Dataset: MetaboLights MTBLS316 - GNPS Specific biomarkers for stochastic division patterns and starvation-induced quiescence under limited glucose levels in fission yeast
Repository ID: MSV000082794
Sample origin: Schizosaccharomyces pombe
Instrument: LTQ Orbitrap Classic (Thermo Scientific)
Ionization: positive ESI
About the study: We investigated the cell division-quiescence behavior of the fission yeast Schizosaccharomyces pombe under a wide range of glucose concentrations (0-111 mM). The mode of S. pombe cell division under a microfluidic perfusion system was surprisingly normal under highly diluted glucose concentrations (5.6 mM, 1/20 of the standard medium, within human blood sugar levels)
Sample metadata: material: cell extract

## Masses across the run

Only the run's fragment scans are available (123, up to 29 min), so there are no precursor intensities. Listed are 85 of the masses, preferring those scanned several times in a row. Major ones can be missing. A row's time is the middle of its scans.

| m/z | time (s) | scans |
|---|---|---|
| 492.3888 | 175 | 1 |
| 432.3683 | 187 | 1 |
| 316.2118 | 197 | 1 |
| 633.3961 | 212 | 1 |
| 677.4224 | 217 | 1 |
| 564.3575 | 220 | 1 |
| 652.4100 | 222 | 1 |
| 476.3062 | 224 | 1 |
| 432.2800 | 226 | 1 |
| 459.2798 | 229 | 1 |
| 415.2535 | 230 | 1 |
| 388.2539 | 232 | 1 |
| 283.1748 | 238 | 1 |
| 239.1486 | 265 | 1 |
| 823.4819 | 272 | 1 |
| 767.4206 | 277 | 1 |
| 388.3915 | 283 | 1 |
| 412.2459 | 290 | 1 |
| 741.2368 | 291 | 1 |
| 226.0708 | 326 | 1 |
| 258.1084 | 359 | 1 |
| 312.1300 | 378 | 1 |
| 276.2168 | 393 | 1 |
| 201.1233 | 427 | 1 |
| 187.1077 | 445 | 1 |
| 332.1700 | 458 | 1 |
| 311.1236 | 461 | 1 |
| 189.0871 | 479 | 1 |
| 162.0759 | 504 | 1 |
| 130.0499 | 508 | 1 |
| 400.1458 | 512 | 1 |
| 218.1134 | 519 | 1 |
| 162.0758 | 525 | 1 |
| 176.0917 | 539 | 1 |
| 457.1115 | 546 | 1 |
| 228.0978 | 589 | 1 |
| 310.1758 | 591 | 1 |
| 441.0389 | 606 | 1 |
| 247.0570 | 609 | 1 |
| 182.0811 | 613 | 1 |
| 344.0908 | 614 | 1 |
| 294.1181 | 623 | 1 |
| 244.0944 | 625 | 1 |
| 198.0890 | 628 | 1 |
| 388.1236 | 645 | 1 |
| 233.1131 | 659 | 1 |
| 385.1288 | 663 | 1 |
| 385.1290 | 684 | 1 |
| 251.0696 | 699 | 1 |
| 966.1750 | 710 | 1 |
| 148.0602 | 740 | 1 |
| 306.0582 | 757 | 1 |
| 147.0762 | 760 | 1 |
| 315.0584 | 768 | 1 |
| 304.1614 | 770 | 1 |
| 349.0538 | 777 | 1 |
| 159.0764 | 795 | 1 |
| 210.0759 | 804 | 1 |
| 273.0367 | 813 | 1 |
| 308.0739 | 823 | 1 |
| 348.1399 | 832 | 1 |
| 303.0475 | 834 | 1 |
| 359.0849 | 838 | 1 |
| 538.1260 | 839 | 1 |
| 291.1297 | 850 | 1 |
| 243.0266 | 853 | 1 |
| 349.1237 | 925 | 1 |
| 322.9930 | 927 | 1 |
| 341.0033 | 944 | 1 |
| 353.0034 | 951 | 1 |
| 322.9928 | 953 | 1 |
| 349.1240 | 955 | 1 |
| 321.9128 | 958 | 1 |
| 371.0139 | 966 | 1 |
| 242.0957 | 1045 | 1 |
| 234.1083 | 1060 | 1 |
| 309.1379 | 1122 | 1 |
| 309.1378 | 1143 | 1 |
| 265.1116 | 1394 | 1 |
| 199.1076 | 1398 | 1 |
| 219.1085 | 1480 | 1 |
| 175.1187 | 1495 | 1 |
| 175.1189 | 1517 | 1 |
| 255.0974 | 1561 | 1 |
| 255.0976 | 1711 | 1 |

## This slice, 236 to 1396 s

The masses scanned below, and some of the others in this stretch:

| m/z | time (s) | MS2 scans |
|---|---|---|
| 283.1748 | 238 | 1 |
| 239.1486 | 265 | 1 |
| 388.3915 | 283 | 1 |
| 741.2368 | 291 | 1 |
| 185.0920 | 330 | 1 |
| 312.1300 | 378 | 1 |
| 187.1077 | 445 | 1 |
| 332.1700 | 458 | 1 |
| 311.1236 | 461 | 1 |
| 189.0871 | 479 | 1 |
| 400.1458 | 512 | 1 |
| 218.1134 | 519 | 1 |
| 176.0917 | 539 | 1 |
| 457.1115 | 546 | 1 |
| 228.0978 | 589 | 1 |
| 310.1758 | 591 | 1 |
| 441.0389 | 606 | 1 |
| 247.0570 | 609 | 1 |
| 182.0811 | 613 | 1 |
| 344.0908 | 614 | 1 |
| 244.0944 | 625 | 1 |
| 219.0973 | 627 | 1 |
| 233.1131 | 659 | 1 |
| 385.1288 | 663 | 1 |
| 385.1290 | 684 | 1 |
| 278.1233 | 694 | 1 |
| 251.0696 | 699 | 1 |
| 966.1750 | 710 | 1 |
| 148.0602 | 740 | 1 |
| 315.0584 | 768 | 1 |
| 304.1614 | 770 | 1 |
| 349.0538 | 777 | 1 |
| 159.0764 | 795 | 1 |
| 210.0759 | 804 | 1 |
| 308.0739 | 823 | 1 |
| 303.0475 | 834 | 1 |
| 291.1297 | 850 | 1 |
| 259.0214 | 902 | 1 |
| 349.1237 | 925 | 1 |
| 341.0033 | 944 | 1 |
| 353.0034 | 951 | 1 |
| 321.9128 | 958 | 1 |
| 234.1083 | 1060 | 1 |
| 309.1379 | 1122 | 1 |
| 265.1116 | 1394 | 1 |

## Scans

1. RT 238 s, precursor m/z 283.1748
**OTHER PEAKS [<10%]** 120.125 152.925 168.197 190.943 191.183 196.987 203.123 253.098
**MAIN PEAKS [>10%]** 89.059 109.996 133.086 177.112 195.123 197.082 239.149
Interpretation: Formula C12H26O7, ion [M+H]+. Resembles Hexaethylene glycol (C(COCCOCCOCCO)OCCOCCO) but not peak for peak; possibly an isomer.
Assigned peaks:
- 239.149: C10H23O6+
- 195.123: C8H19O5+
- 177.112: C8H17O4+
- 133.086: C6H13O3+
- 89.059: C4H9O2+

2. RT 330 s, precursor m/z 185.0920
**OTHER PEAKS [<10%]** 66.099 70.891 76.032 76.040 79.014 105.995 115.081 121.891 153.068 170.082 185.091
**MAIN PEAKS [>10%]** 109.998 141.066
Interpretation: Tentative composition C8H13N2O3+.
Assigned peaks:
- 185.091: C8H13N2O3+ (precursor)
- 141.066: C6H9N2O2+
- 76.040: C2H6NO2+

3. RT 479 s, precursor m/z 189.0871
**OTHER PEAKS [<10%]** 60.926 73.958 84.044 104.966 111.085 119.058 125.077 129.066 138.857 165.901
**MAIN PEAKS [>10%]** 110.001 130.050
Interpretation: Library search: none. No confident formula. Small ions: 130.050 C5H8NO3+, 84.044 C4H6NO+.

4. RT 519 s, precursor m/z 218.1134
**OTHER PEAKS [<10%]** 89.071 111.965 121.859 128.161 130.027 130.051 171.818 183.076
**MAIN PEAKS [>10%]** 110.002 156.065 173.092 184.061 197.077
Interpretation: Ion C8H16N3O4+, likely [M+H]+ of C8H15N3O4; structure open.
Assigned peaks:
- 183.076: C8H11N2O3+
- 173.092: C7H13N2O3+
- 156.065: C7H10NO3+
- 89.071: C3H9N2O+
Chance of each structure for C8H15N3O4 [M+H]+:
- Alanyl-l-glutamine, CC(N)C(=O)NC(CCC(N)=O)C(=O)O (0.06)
- CC(NC(CCC(N)=O)C(=O)O)C(N)=O (0.05)
- something else (0.89)

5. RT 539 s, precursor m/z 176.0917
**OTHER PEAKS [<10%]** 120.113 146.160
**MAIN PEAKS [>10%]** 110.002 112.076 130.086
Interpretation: Ion C7H14NO4+, likely [M+H]+ of C7H13NO4; structure open.
Assigned peaks:
- 130.086: C6H12NO2+
- 112.076: C6H10NO+

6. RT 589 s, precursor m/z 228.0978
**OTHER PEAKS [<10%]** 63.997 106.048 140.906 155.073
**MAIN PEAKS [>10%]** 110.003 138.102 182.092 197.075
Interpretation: Ion C9H14N3O4+, likely [M+H]+ of C9H13N3O4; structure open.
Assigned peaks:
- 182.092: C8H12N3O2+
- 138.102: C7H12N3+
Chance of each structure for C9H13N3O4 [M+H]+:
- O=C(O)CC(NCCc1c[nH]cn1)C(=O)O (0.13)
- 2-(1-carboxyethylamino)-3-(1H-imidazol-5-yl)propanoic acid, CC(NC(Cc1cnc[nH]1)C(=O)O)C(=O)O (0.13)
- something else (0.74)

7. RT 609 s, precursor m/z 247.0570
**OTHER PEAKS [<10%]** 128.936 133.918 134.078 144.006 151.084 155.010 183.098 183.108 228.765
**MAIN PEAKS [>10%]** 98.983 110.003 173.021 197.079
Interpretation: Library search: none. Candidate ion formulas, none certain: C6H16O8P+, score 0.41.

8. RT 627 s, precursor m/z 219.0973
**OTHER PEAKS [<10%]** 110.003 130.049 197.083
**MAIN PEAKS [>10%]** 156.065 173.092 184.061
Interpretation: Ion C8H15N2O5+, likely [M+H]+ of C8H14N2O5; structure open. Likely class: Carboxylic acids and derivatives.
Assigned peaks:
- 184.061: C8H10NO4+
- 173.092: C7H13N2O3+
- 156.065: C7H10NO3+
- 130.049: C5H8NO3+

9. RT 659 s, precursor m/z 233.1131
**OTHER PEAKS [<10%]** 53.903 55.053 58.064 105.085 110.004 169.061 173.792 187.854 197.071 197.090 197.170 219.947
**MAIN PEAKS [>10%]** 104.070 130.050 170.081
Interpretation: Ion C9H17N2O5+, likely [M+H]+ of C9H16N2O5; structure open.
Assigned peaks:
- 170.081: C8H12NO3+
- 130.050: C5H8NO3+
- 104.070: C4H10NO2+
- 58.064: C3H8N+
Chance of each structure for C9H16N2O5 [M+H]+:
- gamma-Glutamyl-2-aminobutyric acid, CCC(NC(=O)CCC(N)C(=O)O)C(=O)O (0.12)
- something else (0.88)

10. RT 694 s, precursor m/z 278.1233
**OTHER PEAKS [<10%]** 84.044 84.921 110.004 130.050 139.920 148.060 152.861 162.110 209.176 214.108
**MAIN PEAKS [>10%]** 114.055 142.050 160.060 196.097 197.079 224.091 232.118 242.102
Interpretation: Ion C11H20NO7+, likely [M+H]+ of C11H19NO7; structure open.
Assigned peaks:
- 242.102: C11H16NO5+
- 232.118: C10H18NO5+
- 224.091: C11H14NO4+
- 196.097: C10H14NO3+
- 160.060: C6H10NO4+
- 148.060: C5H10NO4+
- 142.050: C6H8NO3+
- 130.050: C5H8NO3+
- 114.055: C5H8NO2+
- 84.044: C4H6NO+

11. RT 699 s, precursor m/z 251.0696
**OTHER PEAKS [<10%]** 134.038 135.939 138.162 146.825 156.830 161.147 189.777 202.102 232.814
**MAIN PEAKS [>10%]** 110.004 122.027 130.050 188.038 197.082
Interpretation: Likely gamma-Glutamylcysteine, NC(CCC(=O)NC(CS)C(=O)O)C(=O)O or a close isomer (C8H14N2O5S, [M+H]+). Likely class: Carboxylic acids and derivatives.
Assigned peaks:
- 188.038: C7H10NO3S+
- 130.050: C5H8NO3+
- 122.027: C3H8NO2S+
Chance of each structure for C8H14N2O5S [M+H]+:
- gamma-Glutamylcysteine, NC(CCC(=O)NC(CS)C(=O)O)C(=O)O (0.33)
- glutamylcysteine, NC(CCC(=O)O)C(=O)NC(CS)C(=O)O (0.04)
- something else (0.63)

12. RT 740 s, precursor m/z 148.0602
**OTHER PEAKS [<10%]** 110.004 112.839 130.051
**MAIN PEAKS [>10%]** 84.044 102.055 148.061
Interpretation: Likely glutamic acid, NC(CCC(=O)O)C(=O)O (C5H9NO4, [M+H]+).
Assigned peaks:
- 148.061: C5H10NO4+ (precursor)
- 102.055: C4H8NO2+
- 84.044: C4H6NO+
Chance of each structure for C5H9NO4 [M+H]+:
- glutamic acid, NC(CCC(=O)O)C(=O)O (0.90)
- something else (0.10)

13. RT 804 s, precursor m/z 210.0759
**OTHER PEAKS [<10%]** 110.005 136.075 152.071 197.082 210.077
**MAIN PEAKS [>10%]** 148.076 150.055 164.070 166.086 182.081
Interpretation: Ion C10H12NO4+, likely [M+H]+ of C10H11NO4; structure open.
Assigned peaks:
- 210.077: C10H12NO4+ (precursor)
- 182.081: C9H12NO3+
- 166.086: C9H12NO2+
- 164.070: C9H10NO2+
- 152.071: C8H10NO2+
- 150.055: C8H8NO2+
- 148.076: C9H10NO+

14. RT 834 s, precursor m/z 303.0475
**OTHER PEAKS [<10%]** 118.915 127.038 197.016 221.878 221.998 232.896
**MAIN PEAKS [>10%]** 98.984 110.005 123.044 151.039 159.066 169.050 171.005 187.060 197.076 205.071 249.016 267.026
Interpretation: Ion C8H16O10P+, likely [M+H]+ of C8H15O10P; structure open.
Assigned peaks:
- 267.026: C8H12O8P+
- 249.016: C8H10O7P+
- 205.071: C8H13O6+
- 171.005: C3H8O6P+
- 159.066: C7H11O4+
- 151.039: C8H7O3+
- 127.038: C6H7O3+
- 123.044: C7H7O2+
- 98.984: H4O4P+
Chance of each structure for C8H15O10P [M+H]+:
- O=C(O)CC1OC(COP(=O)(O)O)C(O)C(O)C1O (0.09)
- O=C(O)C(=O)CC(O)CC(O)C(O)COP(=O)(O)O (in silico) (0.04)
- something else (0.87)

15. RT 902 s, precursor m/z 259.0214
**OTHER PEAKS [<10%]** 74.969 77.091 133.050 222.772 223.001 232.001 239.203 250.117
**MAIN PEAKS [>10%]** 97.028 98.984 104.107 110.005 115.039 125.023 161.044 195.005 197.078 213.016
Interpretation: Ion C6H12O9P+, likely [M+H]+ of C6H11O9P; structure open.
Assigned peaks:
- 223.001: C6H8O7P+
- 213.016: C5H10O7P+
- 195.005: C5H8O6P+
- 161.044: C6H9O5+
- 133.050: C5H9O4+
- 125.023: C6H5O3+
- 115.039: C5H7O3+
- 98.984: H4O4P+
- 97.028: C5H5O2+
Chance of each structure:
- O=C(O)C(O)CC(O)C(=O)COP(=O)(O)O as [M+H]+ (in silico) (0.10)
- 6-O-phosphono-glucono-1,5-lactone, O=C1OC(COP(=O)(O)O)C(O)C(O)C1O as [M+H]+ (0.07)
- 6-phosphogluconic acid, O=C(O)C(O)C(O)C(O)C(O)COP(=O)(O)O as [M+H-H2O]+ (0.03)
- something else (0.80)

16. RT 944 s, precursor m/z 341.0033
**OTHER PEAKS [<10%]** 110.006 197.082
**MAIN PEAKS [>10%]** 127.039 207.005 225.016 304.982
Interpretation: Ion C6H15O12P2+, likely [M+H]+ of C6H14O12P2; structure open.
Assigned peaks:
- 304.982: C6H11O10P2+
- 127.039: C6H7O3+
Chance of each structure for C6H14O12P2 [M+H]+:
- Fosfructose, O=P(O)(O)OCC1OC(O)(COP(=O)(O)O)C(O)C1O (0.38)
- 1,6-di-O-phosphono-fructose, O=C(COP(=O)(O)O)C(O)C(O)C(O)COP(=O)(O)O (0.14)
- O=P(O)(O)OCC1OC(O)C(O)C(OP(=O)(O)O)C1O (0.09)
- glucose 1,6-bisphosphate, O=CC(OP(=O)(O)O)C(O)C(O)C(O)COP(=O)(O)O (0.08)
- O=P(O)(O)OCC1OC(O)(CO)C(OP(=O)(O)O)C1O (0.06)
- something else (0.25)

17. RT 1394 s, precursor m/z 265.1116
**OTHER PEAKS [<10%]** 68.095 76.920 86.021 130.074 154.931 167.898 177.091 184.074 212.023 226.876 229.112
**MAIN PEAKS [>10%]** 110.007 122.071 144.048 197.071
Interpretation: The ion is C12H17N4OS+.
Assigned peaks:
- 144.048: C6H10NOS+
- 122.071: C6H8N3+

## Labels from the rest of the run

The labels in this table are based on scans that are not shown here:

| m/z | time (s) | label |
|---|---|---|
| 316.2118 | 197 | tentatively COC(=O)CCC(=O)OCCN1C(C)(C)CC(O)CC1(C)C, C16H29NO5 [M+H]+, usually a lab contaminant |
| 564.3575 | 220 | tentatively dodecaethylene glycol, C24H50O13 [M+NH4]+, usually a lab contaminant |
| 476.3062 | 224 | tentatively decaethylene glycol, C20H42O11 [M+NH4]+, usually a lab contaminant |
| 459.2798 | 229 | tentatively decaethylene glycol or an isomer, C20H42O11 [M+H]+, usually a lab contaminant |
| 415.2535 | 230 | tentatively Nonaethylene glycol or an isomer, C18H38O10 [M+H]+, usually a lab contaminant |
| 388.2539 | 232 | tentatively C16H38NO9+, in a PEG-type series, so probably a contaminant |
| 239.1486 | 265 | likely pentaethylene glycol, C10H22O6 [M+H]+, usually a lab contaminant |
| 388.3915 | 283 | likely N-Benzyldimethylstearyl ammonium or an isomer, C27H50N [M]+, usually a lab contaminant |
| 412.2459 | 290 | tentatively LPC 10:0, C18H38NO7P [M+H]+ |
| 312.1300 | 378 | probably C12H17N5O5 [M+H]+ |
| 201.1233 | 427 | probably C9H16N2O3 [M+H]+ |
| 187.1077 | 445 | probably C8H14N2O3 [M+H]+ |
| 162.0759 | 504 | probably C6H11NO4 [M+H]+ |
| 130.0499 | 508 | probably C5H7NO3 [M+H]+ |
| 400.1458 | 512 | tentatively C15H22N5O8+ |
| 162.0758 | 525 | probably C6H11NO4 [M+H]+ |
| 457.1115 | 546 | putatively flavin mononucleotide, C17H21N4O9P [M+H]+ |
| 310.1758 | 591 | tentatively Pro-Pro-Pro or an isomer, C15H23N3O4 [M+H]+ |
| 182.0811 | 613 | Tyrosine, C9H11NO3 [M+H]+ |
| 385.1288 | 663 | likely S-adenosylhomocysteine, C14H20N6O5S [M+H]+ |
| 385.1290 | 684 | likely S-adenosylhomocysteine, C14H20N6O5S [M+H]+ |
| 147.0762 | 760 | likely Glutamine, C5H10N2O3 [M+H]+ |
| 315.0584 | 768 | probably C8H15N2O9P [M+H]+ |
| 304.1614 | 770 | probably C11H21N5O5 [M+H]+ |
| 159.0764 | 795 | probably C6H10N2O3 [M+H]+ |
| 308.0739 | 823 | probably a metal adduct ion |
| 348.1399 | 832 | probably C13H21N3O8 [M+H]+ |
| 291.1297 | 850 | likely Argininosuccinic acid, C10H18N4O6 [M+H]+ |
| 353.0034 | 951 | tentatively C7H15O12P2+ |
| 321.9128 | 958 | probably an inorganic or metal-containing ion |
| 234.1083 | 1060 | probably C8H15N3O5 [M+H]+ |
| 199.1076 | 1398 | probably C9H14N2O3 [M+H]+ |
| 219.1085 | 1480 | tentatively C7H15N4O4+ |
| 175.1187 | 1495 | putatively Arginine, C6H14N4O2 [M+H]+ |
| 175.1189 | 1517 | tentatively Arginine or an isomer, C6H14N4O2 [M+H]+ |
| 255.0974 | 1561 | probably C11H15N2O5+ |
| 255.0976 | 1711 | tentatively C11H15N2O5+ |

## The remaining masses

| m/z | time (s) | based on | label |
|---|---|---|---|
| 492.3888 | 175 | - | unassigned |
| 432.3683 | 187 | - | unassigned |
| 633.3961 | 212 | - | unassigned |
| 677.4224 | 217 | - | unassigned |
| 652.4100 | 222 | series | likely a PEG-type polymer or detergent, in a series 44.026 Da apart in neutral mass |
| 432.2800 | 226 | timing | probably [M+NH4]+ of the molecule that gives 415.2535 (tentatively Nonaethylene glycol or an isomer), usually a lab contaminant |
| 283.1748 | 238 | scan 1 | tentatively Hexaethylene glycol or an isomer, C12H26O7 [M+H]+, usually a lab contaminant |
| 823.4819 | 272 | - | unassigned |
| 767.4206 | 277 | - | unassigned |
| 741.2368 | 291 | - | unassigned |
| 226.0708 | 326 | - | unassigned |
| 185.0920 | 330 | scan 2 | tentatively C8H13N2O3+ |
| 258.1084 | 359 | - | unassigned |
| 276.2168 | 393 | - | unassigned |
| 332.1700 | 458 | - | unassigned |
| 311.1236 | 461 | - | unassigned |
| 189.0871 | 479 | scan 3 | unassigned |
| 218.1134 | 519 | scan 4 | probably C8H15N3O4 [M+H]+ |
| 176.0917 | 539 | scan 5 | probably C7H13NO4 [M+H]+ |
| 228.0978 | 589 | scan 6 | probably C9H13N3O4 [M+H]+ |
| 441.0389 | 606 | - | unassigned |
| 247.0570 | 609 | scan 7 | unassigned |
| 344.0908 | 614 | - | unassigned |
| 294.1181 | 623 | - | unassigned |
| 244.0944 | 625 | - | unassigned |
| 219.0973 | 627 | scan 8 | probably C8H14N2O5 [M+H]+ |
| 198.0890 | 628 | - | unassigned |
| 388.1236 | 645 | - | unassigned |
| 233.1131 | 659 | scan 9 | probably C9H16N2O5 [M+H]+ |
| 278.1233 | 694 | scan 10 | probably C11H19NO7 [M+H]+ |
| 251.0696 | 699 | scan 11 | likely gamma-Glutamylcysteine or an isomer, C8H14N2O5S [M+H]+ |
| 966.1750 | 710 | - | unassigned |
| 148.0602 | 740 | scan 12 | likely glutamic acid, C5H9NO4 [M+H]+ |
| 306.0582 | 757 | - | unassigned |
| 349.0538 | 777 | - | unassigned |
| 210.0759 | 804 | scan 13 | probably C10H11NO4 [M+H]+ |
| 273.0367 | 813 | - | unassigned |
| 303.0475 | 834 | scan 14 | probably C8H15O10P [M+H]+ |
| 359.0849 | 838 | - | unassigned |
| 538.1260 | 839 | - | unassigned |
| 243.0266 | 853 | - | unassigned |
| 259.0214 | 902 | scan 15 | probably C6H11O9P [M+H]+ |
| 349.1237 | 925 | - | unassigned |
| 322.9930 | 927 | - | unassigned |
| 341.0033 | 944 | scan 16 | probably C6H14O12P2 [M+H]+ |
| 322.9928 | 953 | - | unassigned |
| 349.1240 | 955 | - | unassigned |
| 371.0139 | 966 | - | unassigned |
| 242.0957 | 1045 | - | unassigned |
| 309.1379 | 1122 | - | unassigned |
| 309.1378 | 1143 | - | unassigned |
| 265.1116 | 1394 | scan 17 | C12H17N4OS+ |

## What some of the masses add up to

- At 230 s, 2 masses probably come from one molecule, tentatively Nonaethylene glycol or an isomer (C18H38O10), usually a lab contaminant: 415.2535 [M+H]+ and 432.2800 [M+NH4]+.